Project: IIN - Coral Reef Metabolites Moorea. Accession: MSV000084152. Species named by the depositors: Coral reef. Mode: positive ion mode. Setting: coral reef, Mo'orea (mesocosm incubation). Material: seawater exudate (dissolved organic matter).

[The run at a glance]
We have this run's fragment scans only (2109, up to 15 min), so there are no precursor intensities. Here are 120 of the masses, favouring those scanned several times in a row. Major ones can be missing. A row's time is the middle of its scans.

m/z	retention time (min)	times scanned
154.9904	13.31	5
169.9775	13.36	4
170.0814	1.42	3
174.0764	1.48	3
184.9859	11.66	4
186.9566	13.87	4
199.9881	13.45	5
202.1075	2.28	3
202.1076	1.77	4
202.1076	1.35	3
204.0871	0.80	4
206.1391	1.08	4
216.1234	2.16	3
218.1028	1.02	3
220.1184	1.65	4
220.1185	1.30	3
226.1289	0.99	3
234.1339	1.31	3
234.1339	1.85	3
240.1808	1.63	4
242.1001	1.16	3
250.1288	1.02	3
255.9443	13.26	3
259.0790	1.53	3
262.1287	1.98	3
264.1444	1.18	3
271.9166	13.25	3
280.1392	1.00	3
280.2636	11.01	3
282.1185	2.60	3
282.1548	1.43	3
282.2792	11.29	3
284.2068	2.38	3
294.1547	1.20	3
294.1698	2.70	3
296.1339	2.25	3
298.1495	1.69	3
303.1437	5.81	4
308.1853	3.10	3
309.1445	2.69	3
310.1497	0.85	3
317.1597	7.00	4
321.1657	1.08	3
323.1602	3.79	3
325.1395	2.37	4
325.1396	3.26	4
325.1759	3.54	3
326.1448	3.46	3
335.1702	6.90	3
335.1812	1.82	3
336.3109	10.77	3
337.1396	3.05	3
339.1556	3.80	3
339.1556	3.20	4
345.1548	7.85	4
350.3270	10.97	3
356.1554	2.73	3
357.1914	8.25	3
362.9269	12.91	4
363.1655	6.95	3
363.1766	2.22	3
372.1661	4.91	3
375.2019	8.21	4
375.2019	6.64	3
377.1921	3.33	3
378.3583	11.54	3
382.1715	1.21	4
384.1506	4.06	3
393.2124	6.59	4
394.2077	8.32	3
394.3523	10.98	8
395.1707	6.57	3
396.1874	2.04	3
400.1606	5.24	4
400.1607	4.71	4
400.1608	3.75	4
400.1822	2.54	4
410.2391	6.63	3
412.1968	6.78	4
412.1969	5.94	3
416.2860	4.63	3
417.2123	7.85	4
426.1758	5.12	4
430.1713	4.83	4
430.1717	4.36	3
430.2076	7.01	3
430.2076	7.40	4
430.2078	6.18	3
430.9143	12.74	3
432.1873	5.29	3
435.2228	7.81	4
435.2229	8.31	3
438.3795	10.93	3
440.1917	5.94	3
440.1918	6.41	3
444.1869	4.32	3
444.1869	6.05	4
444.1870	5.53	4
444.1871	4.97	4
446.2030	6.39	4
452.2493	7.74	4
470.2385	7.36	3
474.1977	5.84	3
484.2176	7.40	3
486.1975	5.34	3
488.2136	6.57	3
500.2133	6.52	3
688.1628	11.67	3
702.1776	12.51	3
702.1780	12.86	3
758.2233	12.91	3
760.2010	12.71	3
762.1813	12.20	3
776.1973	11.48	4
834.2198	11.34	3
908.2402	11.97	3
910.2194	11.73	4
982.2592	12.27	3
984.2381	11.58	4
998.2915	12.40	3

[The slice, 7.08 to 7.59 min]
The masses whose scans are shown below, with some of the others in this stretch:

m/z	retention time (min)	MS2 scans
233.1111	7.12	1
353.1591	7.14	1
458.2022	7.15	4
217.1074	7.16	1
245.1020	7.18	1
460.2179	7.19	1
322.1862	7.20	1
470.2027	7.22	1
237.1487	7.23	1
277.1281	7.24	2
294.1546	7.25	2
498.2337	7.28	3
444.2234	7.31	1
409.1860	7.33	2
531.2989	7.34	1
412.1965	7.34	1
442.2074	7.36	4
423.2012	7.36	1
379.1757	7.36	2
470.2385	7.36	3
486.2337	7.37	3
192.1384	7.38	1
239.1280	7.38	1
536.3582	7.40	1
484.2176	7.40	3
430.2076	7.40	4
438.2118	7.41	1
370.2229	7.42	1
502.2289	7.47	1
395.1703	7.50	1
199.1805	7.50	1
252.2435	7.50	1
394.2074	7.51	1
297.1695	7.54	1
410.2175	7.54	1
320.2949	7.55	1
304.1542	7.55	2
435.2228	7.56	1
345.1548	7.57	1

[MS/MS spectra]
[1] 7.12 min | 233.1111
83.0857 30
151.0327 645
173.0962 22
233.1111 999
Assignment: Ion C13H17N2S+, likely [M+H]+ of C13H16N2S; structure open. Confidence 0.96.
Peak formulas, by exact mass:
- 83.0857 C6H11+
- 151.0327 C7H7N2S+
- 233.1111 C13H17N2S+ (precursor)
Possible structures for C13H16N2S [M+H]+ (probability):
- N-Cyclohexyl-1,3-benzothiazol-2-amine, c1ccc2sc(NC3CCCCC3)nc2c1, p=33%
- none of these, p=67%

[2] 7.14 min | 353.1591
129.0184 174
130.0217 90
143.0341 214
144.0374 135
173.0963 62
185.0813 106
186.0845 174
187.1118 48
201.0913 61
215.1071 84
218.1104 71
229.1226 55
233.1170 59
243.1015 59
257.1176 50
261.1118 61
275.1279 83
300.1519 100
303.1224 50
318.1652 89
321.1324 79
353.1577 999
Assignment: Precursor loses CH4O to 321.1324, C6H12O6 to 173.0963. Low-mass fragments fit 143.0341 C6H7O4+, 129.0184 C5H5O4+.

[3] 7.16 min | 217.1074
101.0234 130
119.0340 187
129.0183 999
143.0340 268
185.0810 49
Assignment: Ion C10H17O5+, likely [M+H]+ of C10H16O5; structure open. Confidence 0.84.
Peak formulas, by exact mass:
- 101.0234 C4H5O3+
- 119.0340 C4H7O4+
- 129.0183 C5H5O4+
- 143.0340 C6H7O4+
- 185.0810 C9H13O4+

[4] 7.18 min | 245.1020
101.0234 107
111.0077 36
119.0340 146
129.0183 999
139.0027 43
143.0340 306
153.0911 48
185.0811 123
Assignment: The ion is C11H17O6+. Confidence 1.00.
Peak formulas, by exact mass:
- 101.0234 C4H5O3+
- 119.0340 C4H7O4+
- 129.0183 C5H5O4+
- 143.0340 C6H7O4+
- 153.0911 C9H13O2+
- 185.0811 C9H13O4+

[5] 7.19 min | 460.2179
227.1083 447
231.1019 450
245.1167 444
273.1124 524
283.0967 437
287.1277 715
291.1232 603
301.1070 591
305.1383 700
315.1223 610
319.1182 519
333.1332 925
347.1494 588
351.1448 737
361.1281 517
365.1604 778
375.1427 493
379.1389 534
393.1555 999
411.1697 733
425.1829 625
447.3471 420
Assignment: Ion C21H34NO10+, likely [M+NH4]+ of C21H30O10; structure open. Confidence 0.88.
Peak formulas, by exact mass:
- 231.1019 C14H15O3+
- 245.1167 C15H17O3+
- 315.1223 C18H19O5+
- 333.1332 C18H21O6+
- 347.1494 C19H23O6+
- 351.1448 C18H23O7+
- 361.1281 C19H21O7+
- 365.1604 C19H25O7+
- 379.1389 C19H23O8+
- 393.1555 C20H25O8+

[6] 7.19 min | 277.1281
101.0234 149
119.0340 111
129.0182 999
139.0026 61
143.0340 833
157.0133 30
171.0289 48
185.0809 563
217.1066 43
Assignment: [M+H]+ of C12H20O7; best candidate, uncertain: CCCCOC(=O)CC(O)(CC(=O)OC)C(=O)OC. Confidence 0.50.
Peak formulas, by exact mass:
- 101.0234 C4H5O3+
- 119.0340 C4H7O4+
- 129.0182 C5H5O4+
- 143.0340 C6H7O4+
- 185.0809 C9H13O4+
- 217.1066 C10H17O5+
Possible structures for C12H20O7 [M+H]+ (probability):
- CCCCOC(=O)CC(O)(CC(=O)OC)C(=O)OC, p=50%
- none of these, p=50%

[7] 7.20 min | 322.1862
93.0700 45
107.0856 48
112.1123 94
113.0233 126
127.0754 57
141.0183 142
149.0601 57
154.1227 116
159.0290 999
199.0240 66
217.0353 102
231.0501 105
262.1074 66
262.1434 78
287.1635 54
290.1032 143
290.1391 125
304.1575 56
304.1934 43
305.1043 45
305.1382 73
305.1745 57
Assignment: Tentative composition C14H28NO7+. Confidence 0.75.
Peak formulas, by exact mass:
- 93.0700 C7H9+
- 107.0856 C8H11+
- 113.0233 C5H5O3+
- 127.0754 C7H11O2+
- 141.0183 C6H5O4+
- 149.0601 C9H9O2+
- 154.1227 C9H16NO+
- 159.0290 C6H7O5+

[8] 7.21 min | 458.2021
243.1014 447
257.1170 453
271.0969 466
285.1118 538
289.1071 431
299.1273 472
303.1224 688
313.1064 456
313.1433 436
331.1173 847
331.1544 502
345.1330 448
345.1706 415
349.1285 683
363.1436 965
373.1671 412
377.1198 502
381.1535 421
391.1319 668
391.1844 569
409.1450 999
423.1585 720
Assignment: The ion is C21H32NO10+. Confidence 1.00.
Peak formulas, by exact mass:
- 243.1014 C15H15O3+
- 299.1273 C18H19O4+
- 313.1064 C18H17O5+
- 313.1433 C19H21O4+
- 331.1173 C18H19O6+
- 331.1544 C19H23O5+
- 345.1330 C19H21O6+
- 345.1706 C20H25O5+
- 349.1285 C18H21O7+
- 363.1436 C19H23O7+
- 381.1535 C19H25O8+
- 391.1844 C17H29NO9+•

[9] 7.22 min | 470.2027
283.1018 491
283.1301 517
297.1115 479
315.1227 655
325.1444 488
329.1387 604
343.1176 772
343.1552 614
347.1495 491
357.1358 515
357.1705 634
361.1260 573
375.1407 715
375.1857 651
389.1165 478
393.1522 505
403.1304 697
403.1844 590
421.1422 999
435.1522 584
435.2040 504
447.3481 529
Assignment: The ion is C22H32NO10+.

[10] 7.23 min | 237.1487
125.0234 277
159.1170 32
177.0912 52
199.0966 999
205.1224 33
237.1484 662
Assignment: Ion C14H21O3+, likely [M+H]+ of C14H20O3; structure open. Some main peaks are unassigned, so the spectrum may be mixed.

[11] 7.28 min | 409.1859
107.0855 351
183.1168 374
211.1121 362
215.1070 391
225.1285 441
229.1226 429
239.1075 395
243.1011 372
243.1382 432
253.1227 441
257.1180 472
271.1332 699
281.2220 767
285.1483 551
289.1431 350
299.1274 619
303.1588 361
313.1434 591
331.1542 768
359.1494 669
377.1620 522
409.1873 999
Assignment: Ion C21H29O8+, likely [M+H]+ of C21H28O8; structure open. Confidence 0.96.
Peak formulas, by exact mass:
- 107.0855 C8H11+
- 183.1168 C14H15+
- 211.1121 C15H15O+
- 215.1070 C14H15O2+
- 225.1285 C16H17O+
- 229.1226 C15H17O2+
- 243.1011 C15H15O3+
- 243.1382 C16H19O2+
- 257.1180 C16H17O3+
- 271.1332 C17H19O3+
- 285.1483 C18H21O3+
- 289.1431 C17H21O4+
- 299.1274 C18H19O4+
- 303.1588 C18H23O4+
- 313.1434 C19H21O4+
- 331.1542 C19H23O5+
- 359.1494 C20H23O6+
- 409.1873 C21H29O8+ (precursor)

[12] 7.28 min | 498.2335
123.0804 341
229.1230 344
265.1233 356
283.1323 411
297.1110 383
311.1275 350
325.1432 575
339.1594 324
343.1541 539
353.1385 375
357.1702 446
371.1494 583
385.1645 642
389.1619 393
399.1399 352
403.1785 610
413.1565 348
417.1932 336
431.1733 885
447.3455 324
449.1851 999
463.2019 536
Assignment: Ion C24H36NO10+, likely [M+NH4]+ of C24H32O10; structure open.

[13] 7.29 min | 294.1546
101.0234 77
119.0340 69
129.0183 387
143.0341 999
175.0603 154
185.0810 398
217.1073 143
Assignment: Comes out with scan 6, and the two masses fit one molecule, C12H20O7, as [M+H]+ there and [M+NH4]+ here. [M+NH4]+ of C12H20O7; best candidate, uncertain: CCCCOC(=O)CC(O)(CC(=O)OC)C(=O)OC. Confidence 0.64.
Peak formulas, by exact mass:
- 101.0234 C4H5O3+
- 119.0340 C4H7O4+
- 129.0183 C5H5O4+
- 143.0341 C6H7O4+
- 175.0603 C7H11O5+
- 185.0810 C9H13O4+
- 217.1073 C10H17O5+
Possible structures for C12H20O7 [M+NH4]+ (probability):
- CCCCOC(=O)CC(O)(CC(=O)OC)C(=O)OC, p=64%
- none of these, p=36%

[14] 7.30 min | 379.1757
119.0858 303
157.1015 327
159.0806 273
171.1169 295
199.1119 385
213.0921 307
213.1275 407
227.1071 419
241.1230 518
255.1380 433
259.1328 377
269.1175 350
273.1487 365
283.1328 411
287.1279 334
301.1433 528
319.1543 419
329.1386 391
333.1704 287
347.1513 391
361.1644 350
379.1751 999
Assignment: The ion is C20H27O7+. Confidence 1.00.
Peak formulas, by exact mass:
- 119.0858 C9H11+
- 157.1015 C12H13+
- 159.0806 C11H11O+
- 171.1169 C13H15+
- 199.1119 C14H15O+
- 213.0921 C14H13O2+
- 213.1275 C15H17O+
- 227.1071 C15H15O2+
- 241.1230 C16H17O2+
- 255.1380 C17H19O2+
- 259.1328 C16H19O3+
- 269.1175 C17H17O3+
- 273.1487 C17H21O3+
- 283.1328 C18H19O3+
- 287.1279 C17H19O4+
- 301.1433 C18H21O4+
- 319.1543 C18H23O5+
- 329.1386 C19H21O5+
- 333.1704 C19H25O5+
- 361.1644 C20H25O6+
- 379.1751 C20H27O7+ (precursor)

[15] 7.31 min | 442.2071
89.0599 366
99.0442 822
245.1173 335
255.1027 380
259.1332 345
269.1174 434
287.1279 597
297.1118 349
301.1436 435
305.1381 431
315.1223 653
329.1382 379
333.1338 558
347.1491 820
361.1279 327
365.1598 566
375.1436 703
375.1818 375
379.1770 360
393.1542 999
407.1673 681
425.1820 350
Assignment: The ion is C21H32NO9+. Confidence 1.00.
Peak formulas, by exact mass:
- 89.0599 C4H9O2+
- 99.0442 C5H7O2+
- 245.1173 C15H17O3+
- 259.1332 C16H19O3+
- 297.1118 C18H17O4+
- 301.1436 C18H21O4+
- 305.1381 C17H21O5+
- 315.1223 C18H19O5+
- 329.1382 C19H21O5+
- 333.1338 C18H21O6+
- 347.1491 C19H23O6+
- 361.1279 C19H21O7+
- 365.1598 C19H25O7+
- 375.1436 C20H23O7+
- 379.1770 C20H27O7+
- 393.1542 C20H25O8+
- 425.1820 C21H29O9+

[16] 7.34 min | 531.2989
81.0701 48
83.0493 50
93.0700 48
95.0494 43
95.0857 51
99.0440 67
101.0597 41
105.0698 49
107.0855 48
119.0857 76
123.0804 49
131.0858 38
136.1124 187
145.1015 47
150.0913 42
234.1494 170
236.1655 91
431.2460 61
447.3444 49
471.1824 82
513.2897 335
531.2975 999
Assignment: Precursor loses H2O to 513.2897. Low-mass fragments fit 150.0913 C9H12NO+, 145.1015 C11H13+, 136.1124 C9H14N+, 131.0858 C10H11+, 123.0804 C8H11O+, 119.0857 C9H11+, 107.0855 C8H11+, 105.0698 C8H9+, 101.0597 C5H9O2+, 99.0440 C5H7O2+, 95.0857 C7H11+, 95.0494 C6H7O+, 93.0700 C7H9+, 83.0493 C5H7O+, 81.0701 C6H9+. Formula candidates: C30H44ClN2O4+, score 0.13.

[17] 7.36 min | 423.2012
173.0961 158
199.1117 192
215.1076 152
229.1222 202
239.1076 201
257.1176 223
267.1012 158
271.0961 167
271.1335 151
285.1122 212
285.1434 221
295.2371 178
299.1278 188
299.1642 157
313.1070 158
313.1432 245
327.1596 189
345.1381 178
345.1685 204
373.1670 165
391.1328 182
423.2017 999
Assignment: Ion C22H31O8+, likely [M+H]+ of C22H30O8; structure open. This scan alone may not settle the call. Confidence 0.86.
Peak formulas, by exact mass:
- 173.0961 C12H13O+
- 199.1117 C14H15O+
- 215.1076 C14H15O2+
- 229.1222 C15H17O2+
- 257.1176 C16H17O3+
- 271.1335 C17H19O3+
- 299.1642 C19H23O3+
- 313.1432 C19H21O4+
- 327.1596 C20H23O4+
- 423.2017 C22H31O8+ (precursor)

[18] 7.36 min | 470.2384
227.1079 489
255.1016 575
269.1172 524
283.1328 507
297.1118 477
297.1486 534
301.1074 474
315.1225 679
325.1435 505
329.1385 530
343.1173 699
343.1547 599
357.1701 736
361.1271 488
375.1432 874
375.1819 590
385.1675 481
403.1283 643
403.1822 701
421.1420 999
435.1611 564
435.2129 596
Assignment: Ion C23H36NO9+, likely [M+NH4]+ of C23H32O9; structure open. Some main peaks are unassigned, so the spectrum may be mixed.

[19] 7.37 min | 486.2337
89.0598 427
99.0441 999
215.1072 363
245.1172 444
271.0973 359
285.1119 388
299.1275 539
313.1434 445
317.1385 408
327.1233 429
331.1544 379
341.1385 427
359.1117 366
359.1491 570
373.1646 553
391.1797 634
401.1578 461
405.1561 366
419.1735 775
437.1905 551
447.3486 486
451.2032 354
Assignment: Ion C23H36NO10+, likely [M+NH4]+ of C23H32O10; structure open.

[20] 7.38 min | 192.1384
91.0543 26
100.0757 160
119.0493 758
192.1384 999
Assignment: [M+H]+ of C12H17NO; best candidate, uncertain: DEET, CCN(CC)C(=O)c1cccc(C)c1. Confidence 0.69.
Peak formulas, by exact mass:
- 100.0757 C5H10NO+
- 119.0493 C8H7O+
- 192.1384 C12H18NO+ (precursor)
Possible structures for C12H17NO [M+H]+ (probability):
- DEET, CCN(CC)C(=O)c1cccc(C)c1, p=69%
- none of these, p=31%

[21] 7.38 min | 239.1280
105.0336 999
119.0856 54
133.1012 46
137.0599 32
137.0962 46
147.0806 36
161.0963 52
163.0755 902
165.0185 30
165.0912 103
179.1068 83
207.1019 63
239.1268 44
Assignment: Ion C13H19O4+, likely [M+H]+ of C13H18O4; structure open. Confidence 0.94.
Peak formulas, by exact mass:
- 105.0336 C7H5O+
- 119.0856 C9H11+
- 133.1012 C10H13+
- 137.0962 C9H13O+
- 161.0963 C11H13O+
- 163.0755 C10H11O2+
- 165.0912 C10H13O2+
- 179.1068 C11H15O2+
- 207.1019 C12H15O3+
- 239.1268 C13H19O4+ (precursor)

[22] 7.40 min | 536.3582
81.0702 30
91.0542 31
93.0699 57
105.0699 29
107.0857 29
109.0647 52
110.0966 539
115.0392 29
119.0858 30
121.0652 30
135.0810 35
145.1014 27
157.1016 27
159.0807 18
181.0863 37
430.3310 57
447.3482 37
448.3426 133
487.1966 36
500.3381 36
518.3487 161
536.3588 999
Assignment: The ion is C30H50NO7+. Confidence 0.99.
Peak formulas, by exact mass:
- 81.0702 C6H9+
- 91.0542 C7H7+
- 93.0699 C7H9+
- 105.0699 C8H9+
- 107.0857 C8H11+
- 109.0647 C7H9O+
- 110.0966 C7H12N+
- 115.0392 C5H7O3+
- 119.0858 C9H11+
- 121.0652 C8H9O+
- 135.0810 C9H11O+
- 145.1014 C11H13+
- 157.1016 C12H13+
- 181.0863 C10H13O3+
- 430.3310 C27H44NO3+
- 447.3482 C28H47O4+
- 448.3426 C27H46NO4+
- 500.3381 C30H46NO5+
- 518.3487 C30H48NO6+
- 536.3588 C30H50NO7+ (precursor)

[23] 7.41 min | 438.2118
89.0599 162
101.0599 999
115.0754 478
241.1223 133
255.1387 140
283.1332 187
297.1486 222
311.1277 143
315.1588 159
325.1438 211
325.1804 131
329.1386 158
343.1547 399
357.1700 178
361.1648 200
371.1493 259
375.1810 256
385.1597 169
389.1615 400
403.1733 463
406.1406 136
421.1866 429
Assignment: Tentative composition C22H32NO8+. Confidence 0.82.
Peak formulas, by exact mass:
- 89.0599 C4H9O2+
- 101.0599 C5H9O2+
- 115.0754 C6H11O2+
- 241.1223 C16H17O2+
- 255.1387 C17H19O2+
- 297.1486 C19H21O3+
- 311.1277 C19H19O4+
- 315.1588 C19H23O4+
- 325.1438 C20H21O4+
- 325.1804 C21H25O3+
- 329.1386 C19H21O5+
- 343.1547 C20H23O5+
- 357.1700 C21H25O5+
- 361.1648 C20H25O6+
- 371.1493 C21H23O6+
- 375.1810 C21H27O6+
- 421.1866 C22H29O8+

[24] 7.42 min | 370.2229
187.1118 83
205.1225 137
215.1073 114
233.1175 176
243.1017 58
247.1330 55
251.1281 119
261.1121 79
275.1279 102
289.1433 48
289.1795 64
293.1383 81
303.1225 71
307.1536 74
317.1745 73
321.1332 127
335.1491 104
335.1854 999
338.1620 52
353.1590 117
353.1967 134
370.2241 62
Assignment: Ion C19H32NO6+, likely [M+NH4]+ of C19H28O6; structure open. Confidence 0.98.
Peak formulas, by exact mass:
- 187.1118 C13H15O+
- 205.1225 C13H17O2+
- 251.1281 C14H19O4+
- 275.1279 C16H19O4+
- 289.1433 C17H21O4+
- 289.1795 C18H25O3+
- 293.1383 C16H21O5+
- 307.1536 C17H23O5+
- 317.1745 C19H25O4+
- 335.1854 C19H27O5+
- 353.1967 C19H29O6+
- 370.2241 C19H32NO6+ (precursor)

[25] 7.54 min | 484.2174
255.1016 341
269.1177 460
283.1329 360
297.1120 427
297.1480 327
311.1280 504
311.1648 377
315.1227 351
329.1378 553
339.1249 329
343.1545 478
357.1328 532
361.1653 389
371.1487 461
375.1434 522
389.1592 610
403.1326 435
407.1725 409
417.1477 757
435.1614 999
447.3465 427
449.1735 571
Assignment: Ion C23H34NO10+, likely [M+NH4]+ of C23H30O10; structure open.

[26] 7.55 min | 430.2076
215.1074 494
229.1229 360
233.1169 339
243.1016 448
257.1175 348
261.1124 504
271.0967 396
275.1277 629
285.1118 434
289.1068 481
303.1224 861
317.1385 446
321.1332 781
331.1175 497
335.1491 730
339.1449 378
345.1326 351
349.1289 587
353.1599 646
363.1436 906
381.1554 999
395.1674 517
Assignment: The ion is C20H32NO9+. Confidence 1.00.
Peak formulas, by exact mass:
- 215.1074 C14H15O2+
- 229.1229 C15H17O2+
- 233.1169 C14H17O3+
- 285.1118 C17H17O4+
- 303.1224 C17H19O5+
- 317.1385 C18H21O5+
- 321.1332 C17H21O6+
- 331.1175 C18H19O6+
- 335.1491 C18H23O6+
- 339.1449 C17H23O7+
- 345.1326 C19H21O6+
- 349.1289 C18H21O7+
- 353.1599 C18H25O7+
- 363.1436 C19H23O7+
- 381.1554 C19H25O8+

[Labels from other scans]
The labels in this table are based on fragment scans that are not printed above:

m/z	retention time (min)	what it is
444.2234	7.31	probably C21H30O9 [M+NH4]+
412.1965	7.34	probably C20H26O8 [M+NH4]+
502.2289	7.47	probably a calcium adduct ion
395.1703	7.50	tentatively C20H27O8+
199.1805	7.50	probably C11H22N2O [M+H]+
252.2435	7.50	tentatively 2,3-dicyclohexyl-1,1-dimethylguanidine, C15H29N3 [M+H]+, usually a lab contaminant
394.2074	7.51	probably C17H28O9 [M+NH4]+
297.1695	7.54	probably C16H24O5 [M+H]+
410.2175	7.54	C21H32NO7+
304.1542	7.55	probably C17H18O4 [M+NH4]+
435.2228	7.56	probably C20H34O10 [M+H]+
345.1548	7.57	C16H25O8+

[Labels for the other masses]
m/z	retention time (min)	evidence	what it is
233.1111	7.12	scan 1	probably C13H16N2S [M+H]+
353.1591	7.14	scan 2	no label
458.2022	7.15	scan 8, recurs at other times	C21H32NO10+ (perhaps background, or a peak's tail)
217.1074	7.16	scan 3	probably C10H16O5 [M+H]+
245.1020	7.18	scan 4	C11H17O6+
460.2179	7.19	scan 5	probably C21H30O10 [M+NH4]+
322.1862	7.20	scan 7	tentatively C14H28NO7+
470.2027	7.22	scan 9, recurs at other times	probably C22H32NO10+ (perhaps background, or a peak's tail)
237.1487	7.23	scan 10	probably C14H20O3 [M+H]+ (the spectrum may be mixed)
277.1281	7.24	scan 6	tentatively CCCCOC(=O)CC(O)(CC(=O)OC)C(=O)OC, C12H20O7 [M+H]+, usually a lab contaminant
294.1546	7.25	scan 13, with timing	probably [M+NH4]+ of the molecule that gives 277.1281 (tentatively CCCCOC(=O)CC(O)(CC(=O)OC)C(=O)OC), usually a lab contaminant
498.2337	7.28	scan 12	probably C24H32O10 [M+NH4]+
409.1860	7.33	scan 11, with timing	probably [M+H-H2O]+ of the molecule that gives 444.2234 (C21H30O9)
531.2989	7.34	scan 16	no label
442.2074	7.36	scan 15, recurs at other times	C21H32NO9+ (perhaps background, or a peak's tail)
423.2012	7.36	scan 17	probably C22H30O8 [M+H]+
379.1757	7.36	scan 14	C20H27O7+
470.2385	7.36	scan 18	probably C23H32O9 [M+NH4]+ (the spectrum may be mixed)
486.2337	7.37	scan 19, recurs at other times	probably C23H32O10 [M+NH4]+ (perhaps background, or a peak's tail)
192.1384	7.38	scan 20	tentatively DEET, C12H17NO [M+H]+
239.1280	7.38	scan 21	probably C13H18O4 [M+H]+
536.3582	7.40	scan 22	C30H50NO7+
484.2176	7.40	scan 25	probably C23H30O10 [M+NH4]+
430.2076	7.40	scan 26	C20H32NO9+
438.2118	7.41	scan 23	tentatively C22H32NO8+
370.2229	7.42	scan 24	probably C19H28O6 [M+NH4]+
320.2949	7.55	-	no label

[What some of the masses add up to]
- At 7.24 min, 2 masses probably come from one molecule, tentatively CCCCOC(=O)CC(O)(CC(=O)OC)C(=O)OC (C12H20O7), usually a lab contaminant: 277.1281 [M+H]+ and 294.1546 [M+NH4]+.
- At 7.31 min, 2 masses probably come from one molecule, C21H30O9: 444.2234 [M+NH4]+ and 409.1860 [M+H-H2O]+.